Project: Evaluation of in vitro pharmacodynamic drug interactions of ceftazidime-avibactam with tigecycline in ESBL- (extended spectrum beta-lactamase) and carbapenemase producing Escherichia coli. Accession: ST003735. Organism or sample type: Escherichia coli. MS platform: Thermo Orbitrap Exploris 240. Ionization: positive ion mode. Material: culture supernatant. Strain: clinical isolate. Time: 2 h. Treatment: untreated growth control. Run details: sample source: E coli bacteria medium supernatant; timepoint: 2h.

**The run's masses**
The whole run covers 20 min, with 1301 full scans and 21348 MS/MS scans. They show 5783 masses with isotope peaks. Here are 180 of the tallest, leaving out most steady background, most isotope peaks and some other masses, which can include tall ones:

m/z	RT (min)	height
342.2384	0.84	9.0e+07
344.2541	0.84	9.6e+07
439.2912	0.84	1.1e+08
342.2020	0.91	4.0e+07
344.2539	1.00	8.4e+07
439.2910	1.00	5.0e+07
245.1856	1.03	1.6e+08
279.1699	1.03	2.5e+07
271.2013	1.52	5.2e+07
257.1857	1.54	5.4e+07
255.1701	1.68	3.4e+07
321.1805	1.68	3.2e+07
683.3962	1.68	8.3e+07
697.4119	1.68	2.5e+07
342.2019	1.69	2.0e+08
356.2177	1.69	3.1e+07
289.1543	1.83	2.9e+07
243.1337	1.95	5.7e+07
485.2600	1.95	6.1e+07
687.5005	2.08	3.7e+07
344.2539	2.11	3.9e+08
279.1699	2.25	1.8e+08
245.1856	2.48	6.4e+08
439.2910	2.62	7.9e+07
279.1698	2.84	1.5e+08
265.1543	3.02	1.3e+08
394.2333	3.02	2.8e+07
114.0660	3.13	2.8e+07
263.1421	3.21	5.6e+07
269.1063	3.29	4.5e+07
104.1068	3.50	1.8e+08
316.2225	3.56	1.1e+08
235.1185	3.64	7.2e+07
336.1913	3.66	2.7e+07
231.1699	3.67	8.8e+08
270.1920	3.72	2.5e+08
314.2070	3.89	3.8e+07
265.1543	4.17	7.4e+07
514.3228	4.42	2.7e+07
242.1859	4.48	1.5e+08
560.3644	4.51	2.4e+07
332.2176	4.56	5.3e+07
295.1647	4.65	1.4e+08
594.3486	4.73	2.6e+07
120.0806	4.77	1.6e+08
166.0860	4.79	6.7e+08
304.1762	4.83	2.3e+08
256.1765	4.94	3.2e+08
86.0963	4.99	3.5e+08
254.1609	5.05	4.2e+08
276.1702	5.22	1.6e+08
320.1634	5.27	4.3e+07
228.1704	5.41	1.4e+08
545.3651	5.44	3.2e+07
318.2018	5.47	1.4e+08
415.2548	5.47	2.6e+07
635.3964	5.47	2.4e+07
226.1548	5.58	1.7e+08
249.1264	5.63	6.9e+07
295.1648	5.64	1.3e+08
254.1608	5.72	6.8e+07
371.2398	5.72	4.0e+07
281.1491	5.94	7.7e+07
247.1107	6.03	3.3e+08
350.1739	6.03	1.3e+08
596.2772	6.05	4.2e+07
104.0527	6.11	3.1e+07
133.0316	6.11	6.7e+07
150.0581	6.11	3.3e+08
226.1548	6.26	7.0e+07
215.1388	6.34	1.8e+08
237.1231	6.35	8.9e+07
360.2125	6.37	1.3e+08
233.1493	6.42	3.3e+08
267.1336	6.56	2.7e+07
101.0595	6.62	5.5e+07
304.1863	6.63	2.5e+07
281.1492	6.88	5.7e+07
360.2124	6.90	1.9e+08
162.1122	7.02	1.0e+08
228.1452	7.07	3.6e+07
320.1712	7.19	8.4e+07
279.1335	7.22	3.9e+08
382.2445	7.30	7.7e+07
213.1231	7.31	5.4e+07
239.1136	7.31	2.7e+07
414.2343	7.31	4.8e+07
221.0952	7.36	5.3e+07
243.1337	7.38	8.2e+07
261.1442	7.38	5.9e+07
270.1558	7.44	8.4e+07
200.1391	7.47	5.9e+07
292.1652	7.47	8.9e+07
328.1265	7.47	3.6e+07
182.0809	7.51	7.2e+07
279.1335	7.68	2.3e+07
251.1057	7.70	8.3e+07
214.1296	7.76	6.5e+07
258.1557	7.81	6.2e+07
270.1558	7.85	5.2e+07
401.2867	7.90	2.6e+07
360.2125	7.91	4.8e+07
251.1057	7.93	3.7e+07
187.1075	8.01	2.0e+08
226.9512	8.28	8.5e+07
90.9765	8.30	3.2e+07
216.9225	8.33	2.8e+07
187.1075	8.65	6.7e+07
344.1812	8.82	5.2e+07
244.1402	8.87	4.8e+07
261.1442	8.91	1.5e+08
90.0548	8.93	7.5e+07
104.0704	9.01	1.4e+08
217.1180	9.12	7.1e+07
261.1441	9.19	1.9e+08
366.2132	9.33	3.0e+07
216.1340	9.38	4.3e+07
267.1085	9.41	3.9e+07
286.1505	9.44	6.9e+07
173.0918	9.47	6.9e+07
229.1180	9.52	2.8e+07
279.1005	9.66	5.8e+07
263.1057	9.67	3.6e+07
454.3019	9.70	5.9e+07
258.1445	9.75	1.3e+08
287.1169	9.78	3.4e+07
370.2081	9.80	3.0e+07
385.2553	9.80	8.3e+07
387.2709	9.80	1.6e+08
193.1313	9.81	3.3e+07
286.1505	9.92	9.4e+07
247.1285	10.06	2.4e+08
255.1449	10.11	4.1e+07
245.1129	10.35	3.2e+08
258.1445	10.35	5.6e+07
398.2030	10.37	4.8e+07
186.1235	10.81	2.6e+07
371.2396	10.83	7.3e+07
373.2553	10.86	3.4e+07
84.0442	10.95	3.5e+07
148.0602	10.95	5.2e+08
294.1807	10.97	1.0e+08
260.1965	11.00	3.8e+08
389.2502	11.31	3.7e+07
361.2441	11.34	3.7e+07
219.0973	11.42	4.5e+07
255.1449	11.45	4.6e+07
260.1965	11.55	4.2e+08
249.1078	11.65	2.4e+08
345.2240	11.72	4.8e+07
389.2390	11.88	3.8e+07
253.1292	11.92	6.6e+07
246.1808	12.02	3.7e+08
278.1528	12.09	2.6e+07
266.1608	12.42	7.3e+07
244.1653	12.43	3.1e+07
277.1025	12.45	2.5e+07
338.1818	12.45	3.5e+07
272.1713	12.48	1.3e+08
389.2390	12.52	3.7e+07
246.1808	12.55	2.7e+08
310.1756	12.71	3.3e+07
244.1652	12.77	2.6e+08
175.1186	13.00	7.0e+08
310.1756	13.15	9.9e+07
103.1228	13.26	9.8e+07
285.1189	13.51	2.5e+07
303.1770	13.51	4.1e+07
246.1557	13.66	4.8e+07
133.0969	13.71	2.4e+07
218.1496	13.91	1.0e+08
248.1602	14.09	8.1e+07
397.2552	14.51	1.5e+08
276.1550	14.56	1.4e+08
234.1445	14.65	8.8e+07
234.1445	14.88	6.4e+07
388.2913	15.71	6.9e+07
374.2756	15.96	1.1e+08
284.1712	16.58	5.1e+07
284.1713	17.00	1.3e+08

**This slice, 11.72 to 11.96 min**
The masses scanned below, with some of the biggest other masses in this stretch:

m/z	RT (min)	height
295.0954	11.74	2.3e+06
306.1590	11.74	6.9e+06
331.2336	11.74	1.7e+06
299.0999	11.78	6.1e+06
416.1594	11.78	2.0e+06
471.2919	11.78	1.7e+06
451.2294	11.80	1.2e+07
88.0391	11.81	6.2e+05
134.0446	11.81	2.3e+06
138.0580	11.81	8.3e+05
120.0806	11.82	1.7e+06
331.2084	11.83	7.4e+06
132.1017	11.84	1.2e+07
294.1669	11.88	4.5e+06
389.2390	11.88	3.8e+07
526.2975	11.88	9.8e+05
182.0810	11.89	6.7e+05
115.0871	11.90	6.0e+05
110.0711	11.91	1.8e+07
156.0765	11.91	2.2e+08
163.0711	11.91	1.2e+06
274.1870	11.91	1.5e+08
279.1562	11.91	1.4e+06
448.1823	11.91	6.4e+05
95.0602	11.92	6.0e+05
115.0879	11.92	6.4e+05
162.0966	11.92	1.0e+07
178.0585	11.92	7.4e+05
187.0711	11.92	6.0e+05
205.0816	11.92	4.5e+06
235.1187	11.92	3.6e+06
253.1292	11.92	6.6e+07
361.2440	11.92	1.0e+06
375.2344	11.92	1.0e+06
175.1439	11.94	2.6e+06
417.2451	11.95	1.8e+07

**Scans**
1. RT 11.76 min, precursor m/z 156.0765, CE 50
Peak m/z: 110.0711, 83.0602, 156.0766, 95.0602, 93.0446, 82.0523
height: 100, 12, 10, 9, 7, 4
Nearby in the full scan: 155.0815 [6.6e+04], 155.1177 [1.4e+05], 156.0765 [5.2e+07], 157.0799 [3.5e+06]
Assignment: C6H9N3O2, seen as [M+H]+. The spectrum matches histidine, NC(Cc1cnc[nH]1)C(=O)O (MSI level 2).
Peak formulas, by exact mass: 83.0602: C4H7N2+ loss of C2H3NO2; 93.0446: C5H5N2+ loss of CH5NO2; 95.0602: C5H7N2+ loss of CH3NO2; 110.0711: C5H8N3+ histidine immonium; 156.0766: C6H10N3O2+ precursor

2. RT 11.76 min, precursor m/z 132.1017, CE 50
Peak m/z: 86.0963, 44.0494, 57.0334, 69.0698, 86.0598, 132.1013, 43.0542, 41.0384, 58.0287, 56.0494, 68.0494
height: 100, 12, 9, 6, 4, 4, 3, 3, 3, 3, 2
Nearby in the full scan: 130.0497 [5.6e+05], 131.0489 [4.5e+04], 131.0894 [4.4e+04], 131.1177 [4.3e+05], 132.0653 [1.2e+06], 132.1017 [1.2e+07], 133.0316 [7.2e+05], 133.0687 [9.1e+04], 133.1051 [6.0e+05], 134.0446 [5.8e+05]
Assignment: C6H13NO2, [M+H]+: Leucine or an isomer (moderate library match). CC(C)CC(N)C(=O)O Ambiguous: Norleucine (CCCCC(N)C(=O)O) fits too.
Peak formulas, by exact mass: 41.0384: C3H5+ loss of C3H9NO2; 43.0542: C3H7+ loss of C3H7NO2; 44.0494: C2H6N+ loss of C4H8O2; 69.0698: C5H9+ loss of CH5NO2; 86.0963: C5H12N+ loss of CH2O2; 132.1013: C6H14NO2+ precursor

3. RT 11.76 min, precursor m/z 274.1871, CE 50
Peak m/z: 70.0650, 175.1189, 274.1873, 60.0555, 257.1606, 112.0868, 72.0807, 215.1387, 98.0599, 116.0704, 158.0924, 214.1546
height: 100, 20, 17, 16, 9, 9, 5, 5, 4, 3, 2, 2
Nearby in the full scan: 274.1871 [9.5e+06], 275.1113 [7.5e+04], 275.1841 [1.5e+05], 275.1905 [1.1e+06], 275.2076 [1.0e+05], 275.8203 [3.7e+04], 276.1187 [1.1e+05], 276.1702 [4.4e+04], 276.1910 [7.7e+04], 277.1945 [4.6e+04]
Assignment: C11H24N5O3+; most likely C11H23N5O3 as [M+H]+. No structure assigned.
Peak formulas, by exact mass: 70.0650: C4H8N+; 72.0807: C4H10N+; 112.0868: C5H10N3+; 175.1189: C6H15N4O2+ loss of C5H9NO; 215.1387: C10H19N2O3+ loss of CH5N3; 257.1606: C11H21N4O3+ loss of NH3; 274.1873: C11H24N5O3+ precursor
Ranked candidates for C11H23N5O3 [M+H]+: Arg-Val, CC(C)C(NC(=O)C(N)CCCNC(=N)N)C(=O)O 16%; none of these 84%

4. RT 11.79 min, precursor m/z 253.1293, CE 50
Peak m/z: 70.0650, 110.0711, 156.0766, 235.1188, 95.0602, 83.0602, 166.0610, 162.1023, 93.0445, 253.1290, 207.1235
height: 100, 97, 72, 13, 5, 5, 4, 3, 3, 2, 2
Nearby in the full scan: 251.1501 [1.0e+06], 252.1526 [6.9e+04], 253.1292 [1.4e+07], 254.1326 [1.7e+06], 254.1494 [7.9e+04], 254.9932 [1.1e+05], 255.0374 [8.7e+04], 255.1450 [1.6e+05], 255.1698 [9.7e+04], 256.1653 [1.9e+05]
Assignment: Ion formula C11H17N4O3+; adduct and structure open.
Peak formulas, by exact mass: 70.0650: C4H8N+; 83.0602: C4H7N2+; 95.0602: C5H7N2+; 110.0711: C5H8N3+; 156.0766: C6H10N3O2+ loss of C5H7NO; 235.1188: C11H15N4O2+ loss of H2O; 253.1290: C11H17N4O3+ precursor

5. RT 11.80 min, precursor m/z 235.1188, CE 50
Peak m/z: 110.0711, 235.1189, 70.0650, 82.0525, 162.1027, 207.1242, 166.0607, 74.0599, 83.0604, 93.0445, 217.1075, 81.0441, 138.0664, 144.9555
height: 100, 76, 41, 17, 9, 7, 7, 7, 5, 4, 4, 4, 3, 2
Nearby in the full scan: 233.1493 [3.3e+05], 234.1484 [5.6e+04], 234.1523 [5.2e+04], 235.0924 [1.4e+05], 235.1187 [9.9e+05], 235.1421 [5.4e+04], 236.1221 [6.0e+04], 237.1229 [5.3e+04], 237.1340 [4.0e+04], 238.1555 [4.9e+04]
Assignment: Appears at about the same time as scan 4, whose fragments include this mass, so it may be a piece broken off in the ion source. From this scan alone: C11H14N4O2, seen as [M+H]+. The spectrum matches Cyclo(his-pro), O=C1NC(Cc2cnc[nH]2)C(=O)N2CCCC12 (MSI level 2).
Peak formulas, by exact mass: 70.0650: C4H8N+; 81.0441: C4H5N2+; 83.0604: C4H7N2+; 93.0445: C5H5N2+; 110.0711: C5H8N3+; 138.0664: C6H8N3O+ loss of C5H7NO; 162.1027: C9H12N3+ loss of C2H3NO2; 166.0607: C7H8N3O2+ loss of C4H7N; 207.1242: C10H15N4O+ loss of CO; 217.1075: C11H13N4O+ loss of H2O; 235.1189: C11H15N4O2+ precursor

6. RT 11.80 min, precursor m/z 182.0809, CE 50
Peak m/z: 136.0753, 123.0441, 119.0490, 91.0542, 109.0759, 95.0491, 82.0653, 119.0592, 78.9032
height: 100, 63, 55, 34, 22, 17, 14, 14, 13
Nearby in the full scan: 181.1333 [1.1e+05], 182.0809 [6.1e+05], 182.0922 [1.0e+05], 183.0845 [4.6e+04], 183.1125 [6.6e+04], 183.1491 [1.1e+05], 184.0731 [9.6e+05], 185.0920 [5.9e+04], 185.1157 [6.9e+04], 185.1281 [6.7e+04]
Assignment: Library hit: Tyrosine; C9H11NO3; [M+H]+; NC(Cc1ccc(O)cc1)C(=O)O.
Peak formulas, by exact mass: 91.0542: C7H7+ benzyl/tropylium; 95.0491: C6H7O+ loss of C3H5NO2; 119.0490: C8H7O+ loss of CH5NO2; 123.0441: C7H7O2+ loss of C2H5NO; 136.0753: C8H10NO+ tyrosine immonium

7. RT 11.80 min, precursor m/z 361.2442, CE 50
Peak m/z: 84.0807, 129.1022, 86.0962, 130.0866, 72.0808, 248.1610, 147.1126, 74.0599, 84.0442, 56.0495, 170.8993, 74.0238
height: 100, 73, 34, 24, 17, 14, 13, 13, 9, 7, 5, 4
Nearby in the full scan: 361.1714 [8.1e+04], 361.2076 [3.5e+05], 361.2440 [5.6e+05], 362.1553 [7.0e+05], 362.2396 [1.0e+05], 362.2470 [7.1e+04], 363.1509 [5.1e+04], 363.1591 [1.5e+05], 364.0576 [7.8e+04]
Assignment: C16H33N4O5+; most likely C16H32N4O5 as [M+H]+. No structure assigned. Class: Polypeptides.
Peak formulas, by exact mass: 56.0495: C3H6N+; 72.0808: C4H10N+; 74.0238: C2H4NO2+; 74.0599: C3H8NO+; 84.0442: C4H6NO+; 84.0807: C5H10N+; 86.0962: C5H12N+; 129.1022: C6H13N2O+; 130.0866: C6H12NO2+; 147.1126: C6H15N2O2+; 248.1610: C10H22N3O4+
Ranked candidates for C16H32N4O5 [M+H]+: Thr-Lys-Leu, CC(C)CC(NC(=O)C(CCCCN)NC(=O)C(N)C(C)O)C(=O)O 27%; Thr-Lys-Ile, CCC(C)C(NC(=O)C(CCCCN)NC(=O)C(N)C(C)O)C(=O)O 5%; none of these 68%

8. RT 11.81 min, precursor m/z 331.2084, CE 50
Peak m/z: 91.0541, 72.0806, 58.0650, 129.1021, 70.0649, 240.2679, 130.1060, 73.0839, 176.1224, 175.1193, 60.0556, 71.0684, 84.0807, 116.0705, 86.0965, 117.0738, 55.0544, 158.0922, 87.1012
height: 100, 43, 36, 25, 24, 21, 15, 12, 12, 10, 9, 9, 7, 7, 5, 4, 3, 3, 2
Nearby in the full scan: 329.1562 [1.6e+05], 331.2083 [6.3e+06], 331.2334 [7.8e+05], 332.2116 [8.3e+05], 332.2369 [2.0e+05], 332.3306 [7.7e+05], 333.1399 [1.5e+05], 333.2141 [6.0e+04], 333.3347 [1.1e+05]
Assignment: Tentative composition C13H27N6O4+.
Peak formulas, by exact mass: 58.0650: C3H8N+; 70.0649: C4H8N+; 72.0806: C4H10N+; 84.0807: C5H10N+; 86.0965: C5H12N+; 91.0541: C7H7+; 116.0705: C5H10NO2+; 129.1021: C6H13N2O+; 175.1193: C6H15N4O2+

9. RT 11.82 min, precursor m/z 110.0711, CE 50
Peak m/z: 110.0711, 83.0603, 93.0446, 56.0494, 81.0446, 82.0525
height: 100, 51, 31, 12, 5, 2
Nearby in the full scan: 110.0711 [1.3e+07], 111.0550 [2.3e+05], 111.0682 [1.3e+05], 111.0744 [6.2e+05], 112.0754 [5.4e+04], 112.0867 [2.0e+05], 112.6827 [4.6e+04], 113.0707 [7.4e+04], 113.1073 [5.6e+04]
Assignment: Comes out with scan 1, whose fragments include this mass, so it may be a piece broken off in the ion source. From this scan alone: Ion formula C5H8N3+; adduct and structure open. May be an in-source fragment.
Peak formulas, by exact mass: 56.0494: C3H6N+ loss of C2H2N2; 81.0446: C4H5N2+ loss of CH3N; 83.0603: C4H7N2+ loss of HCN; 93.0446: C5H5N2+ loss of NH3; 110.0711: C5H8N3+ precursor

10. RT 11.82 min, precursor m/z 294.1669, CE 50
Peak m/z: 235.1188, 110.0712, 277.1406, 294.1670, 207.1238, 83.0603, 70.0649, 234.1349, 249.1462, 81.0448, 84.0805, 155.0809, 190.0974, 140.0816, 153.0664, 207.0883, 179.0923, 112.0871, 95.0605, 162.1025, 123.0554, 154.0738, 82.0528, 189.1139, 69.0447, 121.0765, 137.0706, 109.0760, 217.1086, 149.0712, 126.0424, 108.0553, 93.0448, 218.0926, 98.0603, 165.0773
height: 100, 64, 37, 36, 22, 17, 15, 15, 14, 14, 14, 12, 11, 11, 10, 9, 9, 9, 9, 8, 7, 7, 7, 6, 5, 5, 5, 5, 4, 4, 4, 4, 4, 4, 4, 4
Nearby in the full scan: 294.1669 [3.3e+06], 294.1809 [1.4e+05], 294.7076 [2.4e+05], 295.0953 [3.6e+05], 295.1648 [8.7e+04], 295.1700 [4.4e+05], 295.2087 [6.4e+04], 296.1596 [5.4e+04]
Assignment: C12H20N7O2+; most likely C12H19N7O2 as [M+H]+. No structure assigned.
Peak formulas, by exact mass: 69.0447: C3H5N2+; 70.0649: C4H8N+; 81.0448: C4H5N2+; 83.0603: C4H7N2+; 84.0805: C5H10N+; 95.0605: C5H7N2+; 109.0760: C6H9N2+; 110.0712: C5H8N3+; 112.0871: C5H10N3+; 121.0765: C7H9N2+; 123.0554: C6H7N2O+; 137.0706: C7H9N2O+; 140.0816: C6H10N3O+; 149.0712: C8H9N2O+; 153.0664: C7H9N2O2+; 155.0809: C7H11N2O2+; 162.1025: C9H12N3+; 179.0923: C8H11N4O+; 189.1139: C10H13N4+; 190.0974: C10H12N3O+; 207.0883: C9H11N4O2+ loss of C3H9N3; 207.1238: C10H15N4O+ loss of C2H5N3O; 217.1086: C11H13N4O+ loss of CH7N3O; 234.1349: C11H16N5O+ loss of CH4N2O; 235.1188: C11H15N4O2+ loss of CH5N3; 249.1462: C11H17N6O+ loss of CH3NO; 277.1406: C12H17N6O2+ loss of NH3; 294.1670: C12H20N7O2+ precursor

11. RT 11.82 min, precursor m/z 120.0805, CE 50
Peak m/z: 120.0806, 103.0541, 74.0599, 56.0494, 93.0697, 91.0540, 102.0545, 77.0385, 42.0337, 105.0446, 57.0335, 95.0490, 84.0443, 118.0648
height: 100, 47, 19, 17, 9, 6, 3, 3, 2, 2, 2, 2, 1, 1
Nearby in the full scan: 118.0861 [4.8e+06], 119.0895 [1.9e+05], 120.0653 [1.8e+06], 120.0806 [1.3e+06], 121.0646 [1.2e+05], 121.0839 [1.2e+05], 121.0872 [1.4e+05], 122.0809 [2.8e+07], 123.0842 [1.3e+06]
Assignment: Ion formula C8H10N+; adduct and structure open. May be an in-source fragment.
Peak formulas, by exact mass: 42.0337: C2H4N+ loss of C6H6; 56.0494: C3H6N+ loss of C5H4; 77.0385: C6H5+ loss of C2H5N; 91.0540: C7H7+ loss of CH3N; 93.0697: C7H9+ loss of HCN; 103.0541: C8H7+ loss of NH3; 120.0806: C8H10N+ precursor

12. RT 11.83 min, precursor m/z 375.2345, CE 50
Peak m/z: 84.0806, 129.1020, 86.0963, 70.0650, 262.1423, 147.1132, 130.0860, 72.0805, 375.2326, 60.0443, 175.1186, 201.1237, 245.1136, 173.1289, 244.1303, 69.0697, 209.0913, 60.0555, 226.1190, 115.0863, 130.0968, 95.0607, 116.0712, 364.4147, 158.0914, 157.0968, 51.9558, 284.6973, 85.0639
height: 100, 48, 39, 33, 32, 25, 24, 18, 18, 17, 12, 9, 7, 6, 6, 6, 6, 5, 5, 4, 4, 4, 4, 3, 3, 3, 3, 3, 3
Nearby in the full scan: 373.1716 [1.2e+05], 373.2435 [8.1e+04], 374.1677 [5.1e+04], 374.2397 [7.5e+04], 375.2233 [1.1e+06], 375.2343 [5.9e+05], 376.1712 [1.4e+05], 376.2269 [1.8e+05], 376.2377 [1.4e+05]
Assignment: C15H31N6O5+; most likely C15H30N6O5 as [M+H]+. No structure assigned.
Peak formulas, by exact mass: 60.0443: C2H6NO+; 69.0697: C5H9+; 70.0650: C4H8N+; 72.0805: C4H10N+; 84.0806: C5H10N+; 86.0963: C5H12N+; 115.0863: C5H11N2O+; 129.1020: C6H13N2O+; 130.0860: C6H12NO2+; 130.0968: C5H12N3O+; 147.1132: C6H15N2O2+; 173.1289: C8H17N2O2+; 175.1186: C6H15N4O2+; 201.1237: C9H17N2O3+; 226.1190: C10H16N3O3+; 245.1136: C10H17N2O5+; 262.1423: C13H18N4O2+•; 375.2326: C15H31N6O5+ precursor

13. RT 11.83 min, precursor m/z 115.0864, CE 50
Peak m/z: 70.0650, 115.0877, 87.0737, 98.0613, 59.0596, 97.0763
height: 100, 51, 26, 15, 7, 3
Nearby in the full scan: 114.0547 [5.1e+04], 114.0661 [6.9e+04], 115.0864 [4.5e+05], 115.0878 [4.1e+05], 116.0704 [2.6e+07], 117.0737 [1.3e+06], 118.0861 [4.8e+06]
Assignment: Ion formula C5H11N2O+; adduct and structure open. May be an in-source fragment.
Peak formulas, by exact mass: 59.0596: C2H7N2+ loss of C3H4O; 70.0650: C4H8N+ loss of CH3NO; 115.0877: C5H11N2O+ precursor

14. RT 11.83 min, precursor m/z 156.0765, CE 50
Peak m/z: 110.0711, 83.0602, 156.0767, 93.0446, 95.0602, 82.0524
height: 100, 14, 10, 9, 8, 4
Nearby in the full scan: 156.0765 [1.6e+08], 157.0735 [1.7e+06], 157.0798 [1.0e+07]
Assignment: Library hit: histidine; C6H9N3O2; [M+H]+; NC(Cc1cnc[nH]1)C(=O)O.
Peak formulas, by exact mass: 83.0602: C4H7N2+ loss of C2H3NO2; 93.0446: C5H5N2+ loss of CH5NO2; 95.0602: C5H7N2+ loss of CH3NO2; 110.0711: C5H8N3+ histidine immonium; 156.0767: C6H10N3O2+ precursor

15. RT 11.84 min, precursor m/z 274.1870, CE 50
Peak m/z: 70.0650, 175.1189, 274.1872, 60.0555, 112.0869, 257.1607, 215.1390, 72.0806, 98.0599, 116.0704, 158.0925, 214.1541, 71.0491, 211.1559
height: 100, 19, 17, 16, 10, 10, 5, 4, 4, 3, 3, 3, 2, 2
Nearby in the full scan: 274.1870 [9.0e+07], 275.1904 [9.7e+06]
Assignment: C11H24N5O3+; most likely C11H23N5O3 as [M+H]+. No structure assigned. Class: Carboxylic acids and derivatives.
Peak formulas, by exact mass: 70.0650: C4H8N+; 72.0806: C4H10N+; 112.0869: C5H10N3+; 175.1189: C6H15N4O2+ loss of C5H9NO; 215.1390: C10H19N2O3+ loss of CH5N3; 257.1607: C11H21N4O3+ loss of NH3; 274.1872: C11H24N5O3+ precursor
Ranked candidates for C11H23N5O3 [M+H]+: Arg-Val, CC(C)C(NC(=O)C(N)CCCNC(=N)N)C(=O)O 16%; none of these 84%

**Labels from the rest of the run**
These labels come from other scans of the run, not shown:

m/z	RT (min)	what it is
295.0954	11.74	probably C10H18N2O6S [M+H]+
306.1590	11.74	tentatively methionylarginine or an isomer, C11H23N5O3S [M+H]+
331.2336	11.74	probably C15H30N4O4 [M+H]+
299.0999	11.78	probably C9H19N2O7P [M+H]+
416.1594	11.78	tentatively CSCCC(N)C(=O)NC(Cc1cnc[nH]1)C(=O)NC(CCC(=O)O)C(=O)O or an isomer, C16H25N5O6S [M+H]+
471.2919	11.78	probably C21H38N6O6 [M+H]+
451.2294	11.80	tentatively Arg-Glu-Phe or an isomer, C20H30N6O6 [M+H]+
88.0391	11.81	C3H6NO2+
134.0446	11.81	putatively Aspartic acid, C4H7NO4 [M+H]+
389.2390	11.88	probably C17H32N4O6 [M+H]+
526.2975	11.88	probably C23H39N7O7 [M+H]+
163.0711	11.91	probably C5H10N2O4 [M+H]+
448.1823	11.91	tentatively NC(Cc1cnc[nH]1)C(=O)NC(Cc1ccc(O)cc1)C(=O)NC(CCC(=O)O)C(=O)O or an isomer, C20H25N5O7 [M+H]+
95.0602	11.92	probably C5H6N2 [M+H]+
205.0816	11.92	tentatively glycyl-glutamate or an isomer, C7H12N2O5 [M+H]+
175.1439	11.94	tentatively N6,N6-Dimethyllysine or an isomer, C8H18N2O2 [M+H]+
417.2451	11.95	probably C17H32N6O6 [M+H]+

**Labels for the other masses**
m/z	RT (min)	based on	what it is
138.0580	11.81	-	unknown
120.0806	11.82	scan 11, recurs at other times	C8H10N+ (perhaps background, or a peak's tail)
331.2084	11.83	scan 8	tentatively C13H27N6O4+
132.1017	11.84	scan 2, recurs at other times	tentatively Leucine or an isomer, C6H13NO2 [M+H]+ (perhaps background, or a peak's tail)
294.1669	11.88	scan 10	probably C12H19N7O2 [M+H]+
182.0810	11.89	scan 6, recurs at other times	putatively Tyrosine, C9H11NO3 [M+H]+ (perhaps background, or a peak's tail)
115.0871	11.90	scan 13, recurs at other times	C5H11N2O+ (perhaps background, or a peak's tail)
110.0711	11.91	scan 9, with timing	C5H8N3+, probably an in-source fragment of the molecule that gives 156.0765 (putatively histidine)
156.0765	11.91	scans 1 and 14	putatively histidine, C6H9N3O2 [M+H]+
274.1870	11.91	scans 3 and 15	probably C11H23N5O3 [M+H]+
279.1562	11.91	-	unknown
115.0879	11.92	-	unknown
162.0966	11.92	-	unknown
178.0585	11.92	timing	probably [M+Na]+ of the molecule that gives 156.0765 (putatively histidine)
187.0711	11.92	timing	probably [M+H-H2O]+ of the molecule that gives 205.0816 (tentatively glycyl-glutamate or an isomer)
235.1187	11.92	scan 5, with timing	putatively Cyclo(his-pro), C11H14N4O2 [M+H]+, though it may just be an in-source fragment of the molecule that gives 294.1669 (C12H19N7O2)
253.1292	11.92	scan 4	C11H17N4O3+
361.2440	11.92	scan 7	probably C16H32N4O5 [M+H]+
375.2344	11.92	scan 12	probably C15H30N6O5 [M+H]+

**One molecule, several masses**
- At 11.91 min, 3 masses probably come from one molecule, putatively histidine (C6H9N3O2): 156.0765 [M+H]+, 178.0585 [M+Na]+ and 110.0711 fragment.
- At 11.92 min, 2 masses probably come from one molecule, tentatively glycyl-glutamate or an isomer (C7H12N2O5): 205.0816 [M+H]+ and 187.0711 [M+H-H2O]+.